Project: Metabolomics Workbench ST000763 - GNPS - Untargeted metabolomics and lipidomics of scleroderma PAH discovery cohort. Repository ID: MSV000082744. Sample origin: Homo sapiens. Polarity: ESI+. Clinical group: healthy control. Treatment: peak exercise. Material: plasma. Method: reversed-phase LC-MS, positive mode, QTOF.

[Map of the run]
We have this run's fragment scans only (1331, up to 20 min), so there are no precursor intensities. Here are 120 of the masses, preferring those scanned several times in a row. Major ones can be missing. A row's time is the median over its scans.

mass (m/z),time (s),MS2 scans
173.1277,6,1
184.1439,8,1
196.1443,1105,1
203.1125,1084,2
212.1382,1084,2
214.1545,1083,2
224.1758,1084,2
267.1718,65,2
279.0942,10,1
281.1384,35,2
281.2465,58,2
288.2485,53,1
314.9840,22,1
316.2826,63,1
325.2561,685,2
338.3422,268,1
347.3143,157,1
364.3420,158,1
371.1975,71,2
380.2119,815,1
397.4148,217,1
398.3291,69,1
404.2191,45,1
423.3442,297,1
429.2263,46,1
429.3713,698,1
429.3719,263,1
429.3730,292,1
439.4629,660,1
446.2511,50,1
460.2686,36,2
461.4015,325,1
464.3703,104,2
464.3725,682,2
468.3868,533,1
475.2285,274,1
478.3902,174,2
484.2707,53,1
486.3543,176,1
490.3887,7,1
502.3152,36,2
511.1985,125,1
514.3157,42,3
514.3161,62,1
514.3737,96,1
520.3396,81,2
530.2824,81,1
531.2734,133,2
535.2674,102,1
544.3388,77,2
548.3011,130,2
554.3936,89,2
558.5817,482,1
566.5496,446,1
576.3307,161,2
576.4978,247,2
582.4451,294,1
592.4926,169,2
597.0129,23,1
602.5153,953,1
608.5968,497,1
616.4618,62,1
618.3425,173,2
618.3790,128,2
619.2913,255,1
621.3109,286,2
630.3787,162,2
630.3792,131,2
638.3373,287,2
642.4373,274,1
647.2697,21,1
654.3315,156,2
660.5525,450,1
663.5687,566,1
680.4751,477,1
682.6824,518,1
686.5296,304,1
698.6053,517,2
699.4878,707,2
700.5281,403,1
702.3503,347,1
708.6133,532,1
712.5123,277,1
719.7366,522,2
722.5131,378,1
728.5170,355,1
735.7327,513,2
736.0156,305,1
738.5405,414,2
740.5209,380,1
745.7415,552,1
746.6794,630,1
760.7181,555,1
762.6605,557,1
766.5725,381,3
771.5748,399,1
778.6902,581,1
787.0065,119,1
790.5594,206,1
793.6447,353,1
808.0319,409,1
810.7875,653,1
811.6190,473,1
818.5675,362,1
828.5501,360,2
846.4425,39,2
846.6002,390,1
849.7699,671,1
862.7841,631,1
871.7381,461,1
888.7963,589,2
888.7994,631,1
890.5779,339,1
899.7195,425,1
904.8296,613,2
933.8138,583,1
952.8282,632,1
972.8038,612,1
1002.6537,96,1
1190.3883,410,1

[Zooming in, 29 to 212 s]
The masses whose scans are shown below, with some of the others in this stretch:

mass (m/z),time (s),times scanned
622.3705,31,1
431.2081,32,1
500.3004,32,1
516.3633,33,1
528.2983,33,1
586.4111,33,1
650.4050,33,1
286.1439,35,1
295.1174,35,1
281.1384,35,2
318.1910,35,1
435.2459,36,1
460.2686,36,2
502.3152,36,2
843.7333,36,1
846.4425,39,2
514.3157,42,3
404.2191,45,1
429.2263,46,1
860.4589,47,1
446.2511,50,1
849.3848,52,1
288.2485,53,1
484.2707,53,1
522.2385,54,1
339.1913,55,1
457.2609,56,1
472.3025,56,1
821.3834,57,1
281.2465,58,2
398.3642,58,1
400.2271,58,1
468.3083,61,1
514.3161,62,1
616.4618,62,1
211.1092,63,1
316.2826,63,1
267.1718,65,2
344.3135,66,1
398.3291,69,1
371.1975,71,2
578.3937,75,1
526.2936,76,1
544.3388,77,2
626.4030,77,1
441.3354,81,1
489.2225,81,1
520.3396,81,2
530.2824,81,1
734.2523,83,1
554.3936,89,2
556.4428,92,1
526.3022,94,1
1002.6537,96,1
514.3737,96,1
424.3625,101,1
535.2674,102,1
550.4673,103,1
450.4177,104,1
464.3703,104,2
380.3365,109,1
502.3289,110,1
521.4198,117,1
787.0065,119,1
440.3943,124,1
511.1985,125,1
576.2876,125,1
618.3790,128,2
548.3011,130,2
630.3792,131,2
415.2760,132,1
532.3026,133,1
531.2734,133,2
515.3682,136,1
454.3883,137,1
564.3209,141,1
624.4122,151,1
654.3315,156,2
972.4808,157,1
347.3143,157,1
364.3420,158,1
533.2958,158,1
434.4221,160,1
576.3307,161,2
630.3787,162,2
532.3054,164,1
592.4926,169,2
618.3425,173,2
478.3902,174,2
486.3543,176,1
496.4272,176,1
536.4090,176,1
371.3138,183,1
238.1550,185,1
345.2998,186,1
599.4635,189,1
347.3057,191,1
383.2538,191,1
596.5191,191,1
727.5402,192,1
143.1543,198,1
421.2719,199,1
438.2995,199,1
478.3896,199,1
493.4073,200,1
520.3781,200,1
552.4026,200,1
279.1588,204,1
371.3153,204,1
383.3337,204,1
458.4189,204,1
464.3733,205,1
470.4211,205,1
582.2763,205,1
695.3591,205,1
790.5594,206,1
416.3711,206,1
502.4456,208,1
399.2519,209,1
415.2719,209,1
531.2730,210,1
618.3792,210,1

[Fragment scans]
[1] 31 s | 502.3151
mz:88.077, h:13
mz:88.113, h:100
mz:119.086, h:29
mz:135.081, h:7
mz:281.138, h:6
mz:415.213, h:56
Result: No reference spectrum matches. Tentative formulas, best first: C29H44NO6+, score 0.67. Low-mass fragments fit 119.086 C9H11+, 88.113 C5H14N+, 88.077 C4H10NO+.

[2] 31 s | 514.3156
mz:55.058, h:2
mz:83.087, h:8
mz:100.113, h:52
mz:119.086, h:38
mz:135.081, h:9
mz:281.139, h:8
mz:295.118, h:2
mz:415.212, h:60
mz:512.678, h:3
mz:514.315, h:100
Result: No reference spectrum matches. No formula scored well. Low-mass fragments fit 135.081 C9H11O+, 119.086 C9H11+.

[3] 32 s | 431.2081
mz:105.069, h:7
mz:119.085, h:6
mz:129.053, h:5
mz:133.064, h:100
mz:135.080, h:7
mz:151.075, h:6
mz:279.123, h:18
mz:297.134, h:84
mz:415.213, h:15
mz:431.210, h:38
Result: Ion C24H31O7+, likely [M+H]+ of C24H30O7; structure open.

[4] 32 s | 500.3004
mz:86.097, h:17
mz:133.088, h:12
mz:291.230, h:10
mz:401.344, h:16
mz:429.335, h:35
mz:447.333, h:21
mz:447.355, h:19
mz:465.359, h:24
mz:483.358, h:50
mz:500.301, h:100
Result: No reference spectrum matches. No formula scored well. Low-mass fragments fit 86.097 C5H12N+. Often a marker: 86.097 (leucine or isoleucine immonium); isomers are possible.

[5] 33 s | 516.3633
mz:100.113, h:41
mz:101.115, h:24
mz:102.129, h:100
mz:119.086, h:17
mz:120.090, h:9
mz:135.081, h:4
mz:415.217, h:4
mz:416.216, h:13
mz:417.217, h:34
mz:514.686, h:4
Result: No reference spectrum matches. No formula scored well. Low-mass fragments fit 119.086 C9H11+, 102.129 C6H16N+, 100.113 C6H14N+.

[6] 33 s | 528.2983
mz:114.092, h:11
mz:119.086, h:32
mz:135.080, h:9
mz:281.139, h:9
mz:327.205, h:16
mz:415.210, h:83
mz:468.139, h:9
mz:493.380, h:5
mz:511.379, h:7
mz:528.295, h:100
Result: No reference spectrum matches. No formula scored well. Low-mass fragments fit 119.086 C9H11+, 114.092 C6H12NO+.

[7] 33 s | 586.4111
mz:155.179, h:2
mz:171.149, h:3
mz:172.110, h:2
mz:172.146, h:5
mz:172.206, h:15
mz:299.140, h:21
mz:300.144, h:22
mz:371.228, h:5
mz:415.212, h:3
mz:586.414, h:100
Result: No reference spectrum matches. No formula scored well. Low-mass fragments fit 172.206 C11H26N+, 155.179 C11H23+.

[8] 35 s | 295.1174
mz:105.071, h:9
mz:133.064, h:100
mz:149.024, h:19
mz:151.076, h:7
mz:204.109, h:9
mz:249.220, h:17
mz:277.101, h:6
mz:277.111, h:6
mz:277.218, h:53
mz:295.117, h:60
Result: Ion C15H19O6+, likely [M+H]+ of C15H18O6; structure open. A better scan would help confirm this.

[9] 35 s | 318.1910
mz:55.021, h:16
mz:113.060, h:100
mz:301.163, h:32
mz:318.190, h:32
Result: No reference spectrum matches. No formula scored well. Low-mass fragments fit 113.060 C6H9O2+.

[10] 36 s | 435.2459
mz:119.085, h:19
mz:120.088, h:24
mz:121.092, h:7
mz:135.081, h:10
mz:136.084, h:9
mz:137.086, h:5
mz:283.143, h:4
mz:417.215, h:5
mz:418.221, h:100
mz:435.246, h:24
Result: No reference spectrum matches. No formula scored well. Losses from the precursor: NH3 to 418.221. Low-mass fragments fit 119.085 C9H11+.

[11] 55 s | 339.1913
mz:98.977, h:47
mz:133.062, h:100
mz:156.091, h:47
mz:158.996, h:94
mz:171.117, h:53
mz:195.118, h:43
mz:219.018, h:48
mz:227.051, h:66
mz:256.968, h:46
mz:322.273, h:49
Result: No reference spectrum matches. No formula scored well. Low-mass fragments fit 171.117 C13H15+.

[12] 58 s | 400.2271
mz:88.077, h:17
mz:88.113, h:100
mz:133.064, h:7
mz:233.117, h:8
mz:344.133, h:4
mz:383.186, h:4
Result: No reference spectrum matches. No formula scored well. Low-mass fragments fit 88.113 C5H14N+, 88.077 C4H10NO+.

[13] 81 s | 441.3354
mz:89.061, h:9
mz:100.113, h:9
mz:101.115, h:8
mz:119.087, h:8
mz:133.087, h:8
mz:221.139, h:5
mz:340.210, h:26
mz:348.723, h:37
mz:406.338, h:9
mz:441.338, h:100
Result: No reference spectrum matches. No formula scored well. Low-mass fragments fit 133.087 C6H13O3+, 119.087 C9H11+, 100.113 C6H14N+. Often a marker: 133.087 (polyethylene glycol unit); isomers are possible.

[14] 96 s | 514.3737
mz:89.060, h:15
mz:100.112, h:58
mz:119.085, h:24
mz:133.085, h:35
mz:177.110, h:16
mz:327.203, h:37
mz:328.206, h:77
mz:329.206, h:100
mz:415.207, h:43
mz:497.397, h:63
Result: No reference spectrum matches. No formula scored well. Low-mass fragments fit 100.112 C6H14N+, 89.060 C4H9O2+.

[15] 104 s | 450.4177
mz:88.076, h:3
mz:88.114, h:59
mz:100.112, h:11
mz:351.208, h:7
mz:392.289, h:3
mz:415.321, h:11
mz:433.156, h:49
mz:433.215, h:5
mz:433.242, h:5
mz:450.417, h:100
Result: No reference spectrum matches. No formula scored well. Low-mass fragments fit 100.112 C6H14N+, 88.076 C4H10NO+.

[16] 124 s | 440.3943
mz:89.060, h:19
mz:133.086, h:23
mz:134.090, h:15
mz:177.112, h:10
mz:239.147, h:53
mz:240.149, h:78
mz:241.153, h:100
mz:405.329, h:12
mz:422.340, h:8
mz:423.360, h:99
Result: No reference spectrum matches. No formula scored well. Low-mass fragments fit 133.086 C6H13O3+, 89.060 C4H9O2+. Often a marker: 133.086 (polyethylene glycol unit), 89.060 (polyethylene glycol unit); isomers are possible.

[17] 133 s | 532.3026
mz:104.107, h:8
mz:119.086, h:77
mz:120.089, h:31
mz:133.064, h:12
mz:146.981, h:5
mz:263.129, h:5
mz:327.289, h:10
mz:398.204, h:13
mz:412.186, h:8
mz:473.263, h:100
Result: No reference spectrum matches. No formula scored well. Low-mass fragments fit 119.086 C9H11+, 104.107 C5H14NO+.

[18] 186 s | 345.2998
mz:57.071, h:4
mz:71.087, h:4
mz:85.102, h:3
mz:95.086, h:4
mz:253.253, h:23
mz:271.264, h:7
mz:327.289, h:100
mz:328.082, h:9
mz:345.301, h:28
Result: A weak lead: MG 17:0, C20H40O4, [M+H]+.

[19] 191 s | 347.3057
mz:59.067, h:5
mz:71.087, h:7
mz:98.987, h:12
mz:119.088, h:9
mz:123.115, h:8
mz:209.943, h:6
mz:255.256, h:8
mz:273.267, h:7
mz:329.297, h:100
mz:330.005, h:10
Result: Ion formula probably C20H41O4+. The selected precursor is its M+2 isotope peak.

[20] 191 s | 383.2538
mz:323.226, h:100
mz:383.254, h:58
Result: Comes out with scan 18, and together they fit one molecule, C20H40O4, as [M+H]+ there and [M+K]+ here. That would make the ion C20H40KO4+.

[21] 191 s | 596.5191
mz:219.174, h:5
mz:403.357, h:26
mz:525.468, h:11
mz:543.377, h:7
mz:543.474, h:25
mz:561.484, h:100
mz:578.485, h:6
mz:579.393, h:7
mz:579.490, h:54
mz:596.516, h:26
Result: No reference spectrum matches. Tentative formulas, best first: C35H70N3O2S+, score 0.15. Losses from the precursor: H2O + NH3 to 561.484.

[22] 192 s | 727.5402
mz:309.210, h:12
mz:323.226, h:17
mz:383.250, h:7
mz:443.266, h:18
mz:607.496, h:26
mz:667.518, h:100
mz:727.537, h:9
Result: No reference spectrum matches. Tentative formulas, best first: C38H81O8P2+, score 0.13. Losses from the precursor: C2H4O2 to 667.518.

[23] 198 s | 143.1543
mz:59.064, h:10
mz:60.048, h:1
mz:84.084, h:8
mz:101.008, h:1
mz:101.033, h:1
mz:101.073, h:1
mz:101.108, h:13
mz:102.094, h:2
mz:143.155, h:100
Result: Ion C8H19N2+, likely [M+H]+ of C8H18N2; structure open.

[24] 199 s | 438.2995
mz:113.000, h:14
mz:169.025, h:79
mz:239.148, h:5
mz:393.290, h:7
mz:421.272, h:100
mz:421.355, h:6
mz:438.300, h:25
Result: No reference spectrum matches. Tentative formulas, best first: C21H45NO6P+, score 0.20.

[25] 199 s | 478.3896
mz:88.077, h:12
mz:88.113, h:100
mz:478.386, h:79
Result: The ion is C29H52NO4+. A better scan would help confirm this.

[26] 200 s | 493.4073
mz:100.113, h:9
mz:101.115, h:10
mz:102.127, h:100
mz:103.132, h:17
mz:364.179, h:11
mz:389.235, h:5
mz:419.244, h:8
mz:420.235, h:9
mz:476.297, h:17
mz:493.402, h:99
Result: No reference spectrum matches. No formula scored well. Low-mass fragments fit 102.127 C6H16N+, 100.113 C6H14N+.

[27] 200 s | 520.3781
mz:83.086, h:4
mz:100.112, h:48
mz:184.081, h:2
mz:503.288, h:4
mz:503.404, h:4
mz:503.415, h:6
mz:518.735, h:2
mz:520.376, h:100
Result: Ion formula probably C27H55NO6P+. A better scan would help confirm this.

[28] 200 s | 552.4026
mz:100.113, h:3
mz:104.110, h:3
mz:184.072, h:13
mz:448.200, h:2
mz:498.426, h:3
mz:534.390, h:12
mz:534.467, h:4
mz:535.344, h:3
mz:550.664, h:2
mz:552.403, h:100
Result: A weak lead: LPC 20:0, C28H58NO7P, [M+H]+. A better scan would help confirm this.

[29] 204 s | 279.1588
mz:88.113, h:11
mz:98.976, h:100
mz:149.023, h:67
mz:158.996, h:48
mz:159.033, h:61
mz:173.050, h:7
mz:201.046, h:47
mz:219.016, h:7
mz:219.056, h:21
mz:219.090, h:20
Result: Probably not a sample metabolite as such: calcium adduct ion, CaC10H27N2O4+.

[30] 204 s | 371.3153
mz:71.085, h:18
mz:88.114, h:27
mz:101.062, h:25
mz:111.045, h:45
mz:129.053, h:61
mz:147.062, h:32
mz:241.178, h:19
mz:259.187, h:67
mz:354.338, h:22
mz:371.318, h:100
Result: The ion is C22H43O4+. A better scan would help confirm this.

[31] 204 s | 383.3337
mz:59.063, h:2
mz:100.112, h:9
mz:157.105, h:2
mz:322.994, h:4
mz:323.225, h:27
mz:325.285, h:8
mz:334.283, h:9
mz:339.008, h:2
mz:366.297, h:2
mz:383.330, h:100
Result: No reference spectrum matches. No formula scored well. Low-mass fragments fit 100.112 C6H14N+.

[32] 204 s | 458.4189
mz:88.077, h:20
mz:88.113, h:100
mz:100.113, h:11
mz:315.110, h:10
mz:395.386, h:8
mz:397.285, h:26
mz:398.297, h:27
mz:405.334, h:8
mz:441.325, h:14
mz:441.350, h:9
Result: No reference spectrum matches. Tentative formulas, best first: C27H56NO4+, score 0.09. Low-mass fragments fit 100.113 C6H14N+, 88.113 C5H14N+.

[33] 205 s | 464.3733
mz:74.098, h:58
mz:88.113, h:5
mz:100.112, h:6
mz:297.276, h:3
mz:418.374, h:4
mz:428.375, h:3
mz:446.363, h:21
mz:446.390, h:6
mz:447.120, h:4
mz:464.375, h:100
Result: Assigned product ions: 446.363 C28H48NO3+, 100.112 C6H14N+. Ion formula probably C28H50NO4+.

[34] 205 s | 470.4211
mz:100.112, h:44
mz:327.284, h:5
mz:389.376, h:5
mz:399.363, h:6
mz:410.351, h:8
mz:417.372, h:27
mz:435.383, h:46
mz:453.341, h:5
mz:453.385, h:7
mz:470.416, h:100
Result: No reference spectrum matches. Tentative formulas, best first: C28H56NO4+, score 0.77. Assuming C28H56NO4+: peaks explained: 435.383 C28H51O3+, 100.112 C6H14N+. Losses from the precursor: H2O + NH3 to 435.383.

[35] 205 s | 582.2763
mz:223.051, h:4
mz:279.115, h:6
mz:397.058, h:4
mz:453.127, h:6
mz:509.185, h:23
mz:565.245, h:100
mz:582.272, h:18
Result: Ion formula probably C29H46NO7P2+.

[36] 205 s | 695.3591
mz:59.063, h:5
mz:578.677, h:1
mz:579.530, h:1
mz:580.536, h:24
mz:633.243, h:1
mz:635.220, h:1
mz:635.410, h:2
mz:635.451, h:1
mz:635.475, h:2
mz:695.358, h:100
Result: Ion formula probably C35H57N2O8P2+. This ion alone may not settle the call.

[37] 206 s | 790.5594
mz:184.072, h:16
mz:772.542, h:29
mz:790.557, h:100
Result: Ion formula probably C42H81NO10P+.

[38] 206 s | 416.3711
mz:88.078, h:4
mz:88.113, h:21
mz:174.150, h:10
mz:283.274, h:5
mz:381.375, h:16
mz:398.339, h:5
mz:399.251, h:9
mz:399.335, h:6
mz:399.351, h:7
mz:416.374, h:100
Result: Ion formula probably C24H50NO4+. A better scan would help confirm this.

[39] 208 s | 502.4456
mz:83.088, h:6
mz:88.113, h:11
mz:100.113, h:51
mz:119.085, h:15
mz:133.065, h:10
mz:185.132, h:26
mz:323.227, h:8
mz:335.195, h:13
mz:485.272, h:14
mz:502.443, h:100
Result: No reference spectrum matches. Tentative formulas, best first: C29H60NO5+, score 0.77. Low-mass fragments fit 119.085 C9H11+, 100.113 C6H14N+, 88.113 C5H14N+.

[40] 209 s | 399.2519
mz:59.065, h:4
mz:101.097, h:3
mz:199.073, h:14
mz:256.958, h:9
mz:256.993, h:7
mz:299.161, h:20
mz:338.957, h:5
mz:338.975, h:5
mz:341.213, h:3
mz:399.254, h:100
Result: [M+H]+ of C18H39O7P; best candidate, uncertain: Tri(butoxyethyl)phosphate, CCCCOCCOP(=O)(OCCOCCCC)OCCOCCCC.

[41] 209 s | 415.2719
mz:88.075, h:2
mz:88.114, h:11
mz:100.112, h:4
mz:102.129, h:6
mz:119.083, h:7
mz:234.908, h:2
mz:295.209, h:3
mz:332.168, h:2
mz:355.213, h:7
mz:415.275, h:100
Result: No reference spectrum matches. No formula scored well. Low-mass fragments fit 102.129 C6H16N+, 100.112 C6H14N+, 88.075 C4H10NO+.

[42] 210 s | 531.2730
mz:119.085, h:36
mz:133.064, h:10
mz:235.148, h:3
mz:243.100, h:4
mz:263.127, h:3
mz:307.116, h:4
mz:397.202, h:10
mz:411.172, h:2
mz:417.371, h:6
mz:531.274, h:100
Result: Ion formula probably C33H39O6+. This ion alone may not settle the call.

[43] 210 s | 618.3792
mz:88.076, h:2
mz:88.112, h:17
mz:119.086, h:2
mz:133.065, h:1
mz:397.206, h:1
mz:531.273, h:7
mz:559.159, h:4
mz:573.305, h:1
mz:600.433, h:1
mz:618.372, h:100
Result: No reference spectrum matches. Tentative formulas, best first: C38H52NO6+, score 0.14. Low-mass fragments fit 119.086 C9H11+, 88.112 C5H14N+, 88.076 C4H10NO+.

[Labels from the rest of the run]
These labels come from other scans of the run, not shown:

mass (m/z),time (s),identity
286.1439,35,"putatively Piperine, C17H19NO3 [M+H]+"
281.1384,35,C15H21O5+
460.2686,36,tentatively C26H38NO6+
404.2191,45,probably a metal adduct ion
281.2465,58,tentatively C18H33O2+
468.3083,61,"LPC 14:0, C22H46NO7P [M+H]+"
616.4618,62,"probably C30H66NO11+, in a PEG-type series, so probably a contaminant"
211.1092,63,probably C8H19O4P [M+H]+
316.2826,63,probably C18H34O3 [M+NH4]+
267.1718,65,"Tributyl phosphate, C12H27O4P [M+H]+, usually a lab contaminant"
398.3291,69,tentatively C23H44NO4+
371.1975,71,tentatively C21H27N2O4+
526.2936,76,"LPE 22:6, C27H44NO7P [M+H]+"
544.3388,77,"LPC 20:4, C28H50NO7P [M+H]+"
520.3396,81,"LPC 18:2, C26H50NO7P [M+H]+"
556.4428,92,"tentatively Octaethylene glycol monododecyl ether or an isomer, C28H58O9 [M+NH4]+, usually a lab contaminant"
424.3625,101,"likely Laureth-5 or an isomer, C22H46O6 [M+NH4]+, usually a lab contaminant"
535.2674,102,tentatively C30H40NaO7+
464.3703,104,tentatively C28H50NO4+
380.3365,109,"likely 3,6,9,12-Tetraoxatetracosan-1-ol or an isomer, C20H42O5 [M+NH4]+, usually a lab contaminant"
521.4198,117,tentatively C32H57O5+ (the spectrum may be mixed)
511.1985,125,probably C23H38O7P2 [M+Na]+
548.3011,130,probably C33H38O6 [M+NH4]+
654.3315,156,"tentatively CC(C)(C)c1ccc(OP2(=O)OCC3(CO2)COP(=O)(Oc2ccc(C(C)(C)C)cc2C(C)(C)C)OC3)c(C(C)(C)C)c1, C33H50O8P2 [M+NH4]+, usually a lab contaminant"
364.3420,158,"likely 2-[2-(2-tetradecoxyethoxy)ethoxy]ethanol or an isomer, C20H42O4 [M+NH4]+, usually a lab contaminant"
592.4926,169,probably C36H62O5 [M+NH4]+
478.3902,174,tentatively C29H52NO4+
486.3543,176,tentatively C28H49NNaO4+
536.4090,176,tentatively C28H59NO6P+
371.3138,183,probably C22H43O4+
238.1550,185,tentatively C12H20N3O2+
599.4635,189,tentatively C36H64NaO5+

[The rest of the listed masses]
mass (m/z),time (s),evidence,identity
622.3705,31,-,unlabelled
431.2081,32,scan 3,probably C24H30O7 [M+H]+
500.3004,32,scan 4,unlabelled
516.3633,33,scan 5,unlabelled
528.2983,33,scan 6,unlabelled
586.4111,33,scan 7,unlabelled
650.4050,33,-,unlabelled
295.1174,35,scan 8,probably C15H18O6 [M+H]+
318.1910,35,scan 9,unlabelled
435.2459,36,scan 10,unlabelled
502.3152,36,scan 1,unlabelled
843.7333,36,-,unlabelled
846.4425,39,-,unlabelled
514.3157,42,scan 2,unlabelled
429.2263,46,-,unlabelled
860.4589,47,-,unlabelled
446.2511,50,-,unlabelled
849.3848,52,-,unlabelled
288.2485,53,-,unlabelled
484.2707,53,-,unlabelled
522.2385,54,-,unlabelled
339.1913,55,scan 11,unlabelled
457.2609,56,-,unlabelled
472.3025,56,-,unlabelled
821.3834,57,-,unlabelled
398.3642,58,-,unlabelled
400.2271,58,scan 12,unlabelled
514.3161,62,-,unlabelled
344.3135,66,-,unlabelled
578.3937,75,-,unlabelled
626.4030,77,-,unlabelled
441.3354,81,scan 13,unlabelled
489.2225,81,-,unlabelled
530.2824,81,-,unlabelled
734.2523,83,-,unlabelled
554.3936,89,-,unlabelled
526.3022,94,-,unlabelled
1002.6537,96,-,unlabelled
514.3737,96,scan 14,unlabelled
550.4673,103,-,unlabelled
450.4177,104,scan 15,unlabelled
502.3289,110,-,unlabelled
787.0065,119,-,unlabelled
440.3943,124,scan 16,unlabelled
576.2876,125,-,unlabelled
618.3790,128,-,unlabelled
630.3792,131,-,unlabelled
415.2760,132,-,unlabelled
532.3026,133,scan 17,unlabelled
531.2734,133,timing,probably [M+H]+ of the molecule that gives 548.3011 (C33H38O6)
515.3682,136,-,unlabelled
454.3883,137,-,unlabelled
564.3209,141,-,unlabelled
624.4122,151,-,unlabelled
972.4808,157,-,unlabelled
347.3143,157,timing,"probably [M+H]+ of the molecule that gives 364.3420 (likely 2-[2-(2-tetradecoxyethoxy)ethoxy]ethanol or an isomer), usually a lab contaminant"
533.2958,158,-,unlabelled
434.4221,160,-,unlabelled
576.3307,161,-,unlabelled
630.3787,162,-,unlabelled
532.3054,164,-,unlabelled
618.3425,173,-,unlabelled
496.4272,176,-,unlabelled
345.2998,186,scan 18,"tentatively MG 17:0, C20H40O4 [M+H]+"
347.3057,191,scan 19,perhaps an isotope peak of C20H41O4+
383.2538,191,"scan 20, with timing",probably [M+K]+ of the molecule that gives 345.2998 (tentatively MG 17:0)
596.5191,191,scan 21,unlabelled
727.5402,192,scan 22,unlabelled
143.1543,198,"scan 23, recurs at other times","probably C8H18N2 [M+H]+ (perhaps background, or a peak's tail)"
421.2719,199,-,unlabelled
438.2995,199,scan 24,unlabelled
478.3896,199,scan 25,probably C29H52NO4+
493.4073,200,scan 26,unlabelled
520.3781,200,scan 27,tentatively C27H55NO6P+
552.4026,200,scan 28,"tentatively LPC 20:0, C28H58NO7P [M+H]+"
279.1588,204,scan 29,probably a calcium adduct ion
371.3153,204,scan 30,probably C22H43O4+
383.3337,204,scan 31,unlabelled
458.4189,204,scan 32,unlabelled
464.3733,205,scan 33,tentatively C28H50NO4+
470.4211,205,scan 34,unlabelled
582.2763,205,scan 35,tentatively C29H46NO7P2+
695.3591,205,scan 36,tentatively C35H57N2O8P2+
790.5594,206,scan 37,tentatively C42H81NO10P+
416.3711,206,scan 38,tentatively C24H50NO4+
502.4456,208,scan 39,unlabelled
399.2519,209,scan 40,"tentatively Tri(butoxyethyl)phosphate, C18H39O7P [M+H]+, usually a lab contaminant"
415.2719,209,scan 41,unlabelled
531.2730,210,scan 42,tentatively C33H39O6+
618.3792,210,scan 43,unlabelled

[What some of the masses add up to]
- At 130 s, 2 masses probably come from one molecule, C33H38O6: 548.3011 [M+NH4]+ and 531.2734 [M+H]+.
- At 158 s, 2 masses probably come from one molecule, likely 2-[2-(2-tetradecoxyethoxy)ethoxy]ethanol or an isomer (C20H42O4), usually a lab contaminant: 364.3420 [M+NH4]+ and 347.3143 [M+H]+.
- At 186 s, 2 masses probably come from one molecule, tentatively MG 17:0 (C20H40O4): 345.2998 [M+H]+ and 383.2538 [M+K]+.